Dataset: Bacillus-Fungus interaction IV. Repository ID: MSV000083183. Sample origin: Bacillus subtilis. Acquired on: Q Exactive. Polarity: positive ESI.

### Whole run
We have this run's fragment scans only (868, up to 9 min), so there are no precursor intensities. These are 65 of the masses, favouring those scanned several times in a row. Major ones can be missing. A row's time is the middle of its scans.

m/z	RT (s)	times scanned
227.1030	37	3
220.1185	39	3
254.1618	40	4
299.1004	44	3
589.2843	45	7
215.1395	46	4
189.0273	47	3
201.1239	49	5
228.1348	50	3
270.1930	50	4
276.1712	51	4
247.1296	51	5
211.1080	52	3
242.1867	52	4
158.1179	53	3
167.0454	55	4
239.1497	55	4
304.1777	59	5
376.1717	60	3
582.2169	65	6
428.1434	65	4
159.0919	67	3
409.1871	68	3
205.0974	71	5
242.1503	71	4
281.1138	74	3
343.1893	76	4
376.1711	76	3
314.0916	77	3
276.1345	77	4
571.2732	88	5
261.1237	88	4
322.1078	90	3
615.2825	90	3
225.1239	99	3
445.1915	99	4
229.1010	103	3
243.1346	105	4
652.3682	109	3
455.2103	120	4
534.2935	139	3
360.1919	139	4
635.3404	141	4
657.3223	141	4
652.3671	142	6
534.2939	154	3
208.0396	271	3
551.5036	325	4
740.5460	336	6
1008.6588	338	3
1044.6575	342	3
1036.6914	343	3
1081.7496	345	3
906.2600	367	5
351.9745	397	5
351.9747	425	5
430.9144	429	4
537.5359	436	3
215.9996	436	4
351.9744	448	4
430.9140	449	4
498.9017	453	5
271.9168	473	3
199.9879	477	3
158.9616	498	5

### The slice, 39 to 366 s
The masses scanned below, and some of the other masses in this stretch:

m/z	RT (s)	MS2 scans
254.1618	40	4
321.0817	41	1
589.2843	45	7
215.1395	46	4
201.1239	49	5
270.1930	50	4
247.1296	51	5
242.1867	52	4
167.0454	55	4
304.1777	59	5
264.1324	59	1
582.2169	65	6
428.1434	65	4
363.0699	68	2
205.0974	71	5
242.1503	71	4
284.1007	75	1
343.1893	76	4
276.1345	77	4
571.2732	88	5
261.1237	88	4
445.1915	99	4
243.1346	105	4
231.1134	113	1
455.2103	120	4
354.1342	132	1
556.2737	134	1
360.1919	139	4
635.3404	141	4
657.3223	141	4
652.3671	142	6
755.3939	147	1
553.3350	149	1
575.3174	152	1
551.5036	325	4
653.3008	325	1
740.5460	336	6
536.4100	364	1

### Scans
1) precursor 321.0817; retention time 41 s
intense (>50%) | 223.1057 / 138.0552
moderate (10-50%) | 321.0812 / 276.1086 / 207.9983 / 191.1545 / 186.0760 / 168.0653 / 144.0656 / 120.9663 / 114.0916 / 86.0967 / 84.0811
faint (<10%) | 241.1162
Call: Ion C9H19N2NaO7P+, likely [M+Na]+ of C9H19N2O7P; structure open. This ion alone may not settle the call. Confidence 0.86.
Fragment ions:
m/z 84.0811 C5H10N+
m/z 86.0967 C5H12N+
m/z 114.0916 C6H12NO+
m/z 138.0552 C7H8NO2+
m/z 144.0656 C6H10NO3+
m/z 168.0653 C8H10NO3+
m/z 186.0760 C8H12NO4+
m/z 207.9983 C3H8NNaO6P+
m/z 223.1057 C9H16N2NaO3+ (loss of H3PO4)
m/z 241.1162 C9H18N2NaO4+ (loss of HPO3)
m/z 321.0812 C9H19N2NaO7P+ precursor

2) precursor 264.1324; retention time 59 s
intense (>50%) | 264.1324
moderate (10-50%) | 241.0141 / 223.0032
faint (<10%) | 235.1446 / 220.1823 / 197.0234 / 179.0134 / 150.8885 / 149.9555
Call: Composition C11H19N3NaO3+; not identified further. This ion alone may not settle the call.

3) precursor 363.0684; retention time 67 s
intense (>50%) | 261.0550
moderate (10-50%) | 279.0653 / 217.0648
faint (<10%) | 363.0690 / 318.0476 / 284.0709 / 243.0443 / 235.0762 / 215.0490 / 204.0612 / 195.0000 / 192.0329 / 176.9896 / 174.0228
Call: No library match. Candidate ion formulas, none certain: C16H16ClN4O2S+, score 0.28.

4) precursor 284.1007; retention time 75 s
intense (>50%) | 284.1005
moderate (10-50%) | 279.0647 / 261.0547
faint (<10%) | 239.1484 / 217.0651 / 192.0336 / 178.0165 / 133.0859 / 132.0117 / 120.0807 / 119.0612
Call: Composition C13H15N3NaO3+; not identified further. This ion alone may not settle the call.

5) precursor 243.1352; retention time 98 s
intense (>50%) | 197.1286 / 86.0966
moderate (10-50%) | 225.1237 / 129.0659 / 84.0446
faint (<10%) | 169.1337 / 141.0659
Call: Ion C11H19N2O4+, likely [M+H]+ of C11H18N2O4; structure open. Confidence 0.84.
Fragment ions:
m/z 84.0446 C4H6NO+
m/z 86.0966 C5H12N+
m/z 129.0659 C5H9N2O2+
m/z 169.1337 C9H17N2O+ (loss of C2H2O3)
m/z 197.1286 C10H17N2O2+ (loss of CH2O2)
m/z 225.1237 C11H17N2O3+ (loss of H2O)
Structure candidates for C11H18N2O4 [M+H]+, most likely first:
3-(5-butan-2-yl-3,6-dioxopiperazin-2-yl)propanoic acid, CCC(C)C1NC(=O)C(CCC(=O)O)NC1=O (0.07)
PyroglutamylIsoleucine, CCC(C)C(NC(=O)C1CCC(=O)N1)C(=O)O (0.06)
Pyroglutamylleucine, CC(C)CC(NC(=O)C1CCC(=O)N1)C(=O)O (0.05)
none of these (0.82)

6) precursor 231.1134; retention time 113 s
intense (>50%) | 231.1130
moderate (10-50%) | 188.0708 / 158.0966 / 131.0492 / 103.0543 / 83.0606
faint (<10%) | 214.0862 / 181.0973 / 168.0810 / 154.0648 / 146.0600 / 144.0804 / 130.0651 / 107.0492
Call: Tentatively Tetrahydroharman-3-carboxylic acid, CC1NC(C(=O)O)Cc2c1[nH]c1ccccc21 (C13H14N2O2, [M+H]+). Confidence 0.60.
Fragment ions:
m/z 83.0606 C4H7N2+
m/z 103.0543 C8H7+
m/z 107.0492 C7H7O+
m/z 130.0651 C9H8N+
m/z 131.0492 C9H7O+
m/z 144.0804 C10H10N+ (loss of C3H5NO2)
m/z 146.0600 C9H8NO+ (loss of C4H7NO)
m/z 154.0648 C11H8N+ (loss of C2H7NO2)
m/z 158.0966 C11H12N+ (loss of C2H3NO2)
m/z 168.0810 C12H10N+ (loss of CH5NO2)
m/z 181.0973 C9H13N2O2+ (loss of C4H2)
m/z 188.0708 C11H10NO2+ (loss of C2H5N)
m/z 214.0862 C13H12NO2+ (loss of NH3)
m/z 231.1130 C13H15N2O2+ precursor
Structure candidates for C13H14N2O2 [M+H]+, most likely first:
Tetrahydroharman-3-carboxylic acid, CC1NC(C(=O)O)Cc2c1[nH]c1ccccc21 (0.60)
none of these (0.40)

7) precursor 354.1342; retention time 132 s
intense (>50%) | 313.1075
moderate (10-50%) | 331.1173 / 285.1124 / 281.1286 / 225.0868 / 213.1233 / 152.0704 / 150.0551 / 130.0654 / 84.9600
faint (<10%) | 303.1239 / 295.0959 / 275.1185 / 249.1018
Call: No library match. No formula scored well. Low-mass fragments fit 130.0654 C9H8N+.

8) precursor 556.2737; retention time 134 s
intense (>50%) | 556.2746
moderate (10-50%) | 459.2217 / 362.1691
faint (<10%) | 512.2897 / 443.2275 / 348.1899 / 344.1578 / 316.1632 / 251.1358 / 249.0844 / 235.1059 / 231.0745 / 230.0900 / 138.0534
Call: Best ion formula, uncertain: C26H39N5NaO7+. Confidence 0.73.
Fragment ions:
m/z 138.0534 C5H9NNaO2+
m/z 230.0900 C10H13N3NaO2+
m/z 231.0745 C10H12N2NaO3+
m/z 235.1059 C10H16N2NaO3+
m/z 249.0844 C10H14N2NaO4+
m/z 348.1899 C16H27N3NaO4+
m/z 362.1691 C16H25N3NaO5+
m/z 459.2217 C21H32N4NaO6+ (loss of C5H7NO)
m/z 556.2746 C26H39N5NaO7+ precursor

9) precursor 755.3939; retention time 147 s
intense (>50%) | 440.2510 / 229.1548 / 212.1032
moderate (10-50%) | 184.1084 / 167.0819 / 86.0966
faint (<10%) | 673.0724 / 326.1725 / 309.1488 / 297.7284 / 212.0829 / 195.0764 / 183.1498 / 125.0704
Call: Ion C33H55N8O12+, likely [M+H]+ of C33H54N8O12; structure open. This scan alone may not settle the call. Confidence 0.90.
Fragment ions:
m/z 86.0966 C5H12N+
m/z 167.0819 C8H11N2O2+
m/z 183.1498 C10H19N2O+
m/z 184.1084 C8H14N3O2+
m/z 195.0764 C9H11N2O3+
m/z 212.1032 C9H14N3O3+
m/z 229.1548 C11H21N2O3+
m/z 309.1488 C20H21O3+

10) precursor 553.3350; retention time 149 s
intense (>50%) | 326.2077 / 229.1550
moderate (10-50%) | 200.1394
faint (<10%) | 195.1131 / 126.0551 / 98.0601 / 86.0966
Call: Tentatively CCC(C)C(NC(=O)C(N)CC(N)=O)C(=O)N1CCCC1C(=O)N1CCCC1C(=O)NC(CC(C)C)C(=O)O or a related isomer (C26H44N6O7, [M+H]+). Confidence 0.53. Likely class: Polypeptides.
Fragment ions:
m/z 86.0966 C5H12N+
m/z 126.0551 C6H8NO2+
m/z 200.1394 C9H18N3O2+
m/z 229.1550 C11H21N2O3+
m/z 326.2077 C16H28N3O4+

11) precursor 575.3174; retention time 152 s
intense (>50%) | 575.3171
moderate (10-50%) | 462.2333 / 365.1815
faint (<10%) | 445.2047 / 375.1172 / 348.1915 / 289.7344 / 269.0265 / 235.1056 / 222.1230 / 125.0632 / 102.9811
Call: Elutes with scan 10, and the two masses fit one molecule, C26H44N6O7, as [M+H]+ there and [M+Na]+ here. Tentatively CCC(C)C(NC(=O)C(N)CC(N)=O)C(=O)N1CCCC1C(=O)N1CCCC1C(=O)NC(CC(C)C)C(=O)O or a related isomer (C26H44N6O7, [M+Na]+). Confidence 0.52.
Fragment ions:
m/z 235.1056 C10H16N2NaO3+
m/z 269.0265 C7H5N6O6+
m/z 348.1915 C18H26N3O4+
m/z 375.1172 C16H20N2NaO7+
m/z 445.2047 C20H30N4NaO6+
m/z 575.3171 C26H44N6NaO7+ precursor
Structure candidates for C26H44N6O7 [M+Na]+, most likely first:
CCC(C)C(NC(=O)C(N)CC(N)=O)C(=O)N1CCCC1C(=O)N1CCCC1C(=O)NC(CC(C)C)C(=O)O (0.43)
CCC(C)C(NC(=O)C1CCCN1C(=O)C1CCCN1C(=O)C(NC(=O)C(N)CC(N)=O)C(C)CC)C(=O)O (in silico) (0.03)
none of these (0.54)

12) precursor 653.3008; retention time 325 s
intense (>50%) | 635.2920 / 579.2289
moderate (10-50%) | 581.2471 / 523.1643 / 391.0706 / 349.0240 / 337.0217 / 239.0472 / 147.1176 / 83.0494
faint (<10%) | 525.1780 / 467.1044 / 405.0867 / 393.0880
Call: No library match. No formula scored well. Precursor loses H2O to 635.2920. Low-mass fragments fit 147.1176 C11H15+, 83.0494 C5H7O+.

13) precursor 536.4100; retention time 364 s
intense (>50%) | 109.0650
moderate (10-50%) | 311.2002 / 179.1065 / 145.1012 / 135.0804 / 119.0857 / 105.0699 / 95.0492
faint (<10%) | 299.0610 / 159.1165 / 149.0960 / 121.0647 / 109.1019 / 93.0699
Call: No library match. Candidate ion formulas, none certain: C35H54NO3+, score 0.84. The first would be C35H53NO3 as [M+H]+. Under C35H54NO3+: fragments: 311.2002 C21H27O2+, 179.1065 C11H15O2+, 159.1165 C12H15+, 149.0960 C10H13O+, 145.1012 C11H13+, 135.0804 C9H11O+, 121.0647 C8H9O+, 119.0857 C9H11+, 109.1019 C8H13+, 109.0650 C7H9O+, 105.0699 C8H9+, 95.0492 C6H7O+, 93.0699 C7H9+.

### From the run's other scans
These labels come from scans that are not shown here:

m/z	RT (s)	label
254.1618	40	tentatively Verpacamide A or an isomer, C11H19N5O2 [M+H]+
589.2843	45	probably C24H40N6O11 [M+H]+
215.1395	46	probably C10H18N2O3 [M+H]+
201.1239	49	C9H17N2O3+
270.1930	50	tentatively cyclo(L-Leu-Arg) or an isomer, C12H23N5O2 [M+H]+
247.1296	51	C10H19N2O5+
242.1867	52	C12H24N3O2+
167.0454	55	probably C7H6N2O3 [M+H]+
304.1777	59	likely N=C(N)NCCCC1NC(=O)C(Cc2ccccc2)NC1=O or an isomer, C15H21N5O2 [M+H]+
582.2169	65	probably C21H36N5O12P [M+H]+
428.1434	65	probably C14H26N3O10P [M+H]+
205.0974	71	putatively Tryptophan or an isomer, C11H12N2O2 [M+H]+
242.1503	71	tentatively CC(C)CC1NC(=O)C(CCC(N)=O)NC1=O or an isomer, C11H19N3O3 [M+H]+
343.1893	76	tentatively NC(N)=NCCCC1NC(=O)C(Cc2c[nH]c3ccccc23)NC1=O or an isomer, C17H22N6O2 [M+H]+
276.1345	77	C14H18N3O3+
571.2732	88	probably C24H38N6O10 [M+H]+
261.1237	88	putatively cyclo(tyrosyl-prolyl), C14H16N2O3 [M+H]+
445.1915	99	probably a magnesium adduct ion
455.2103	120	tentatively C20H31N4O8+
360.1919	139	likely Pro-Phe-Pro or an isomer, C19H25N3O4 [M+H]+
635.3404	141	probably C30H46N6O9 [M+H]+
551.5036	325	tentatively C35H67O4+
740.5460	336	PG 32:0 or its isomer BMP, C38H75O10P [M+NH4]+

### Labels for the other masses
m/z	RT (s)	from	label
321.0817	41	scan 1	probably C9H19N2O7P [M+Na]+
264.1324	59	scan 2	probably C11H19N3NaO3+
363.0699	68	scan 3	unassigned
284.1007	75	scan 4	probably C13H15N3NaO3+
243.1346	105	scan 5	probably C11H18N2O4 [M+H]+
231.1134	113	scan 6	tentatively Tetrahydroharman-3-carboxylic acid, C13H14N2O2 [M+H]+
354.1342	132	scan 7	unassigned
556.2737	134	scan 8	tentatively C26H39N5NaO7+
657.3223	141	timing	probably [M+Na]+ of the molecule that gives 635.3404 (C30H46N6O9)
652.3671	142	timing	probably [M+NH4]+ of the molecule that gives 635.3404 (C30H46N6O9)
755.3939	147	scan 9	probably C33H54N8O12 [M+H]+
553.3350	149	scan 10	tentatively CCC(C)C(NC(=O)C(N)CC(N)=O)C(=O)N1CCCC1C(=O)N1CCCC1C(=O)NC(CC(C)C)C(=O)O or an isomer, C26H44N6O7 [M+H]+
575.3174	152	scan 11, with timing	probably [M+Na]+ of the molecule that gives 553.3350 (C26H44N6O7)
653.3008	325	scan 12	unassigned
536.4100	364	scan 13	unassigned

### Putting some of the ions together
- At 141 s, 3 masses probably come from one molecule, C30H46N6O9: 635.3404 [M+H]+, 657.3223 [M+Na]+ and 652.3671 [M+NH4]+.
- At 149 s, 2 masses probably come from one molecule, tentatively CCC(C)C(NC(=O)C(N)CC(N)=O)C(=O)N1CCCC1C(=O)N1CCCC1C(=O)NC(CC(C)C)C(=O)O or an isomer (C26H44N6O7): 553.3350 [M+H]+ and 575.3174 [M+Na]+.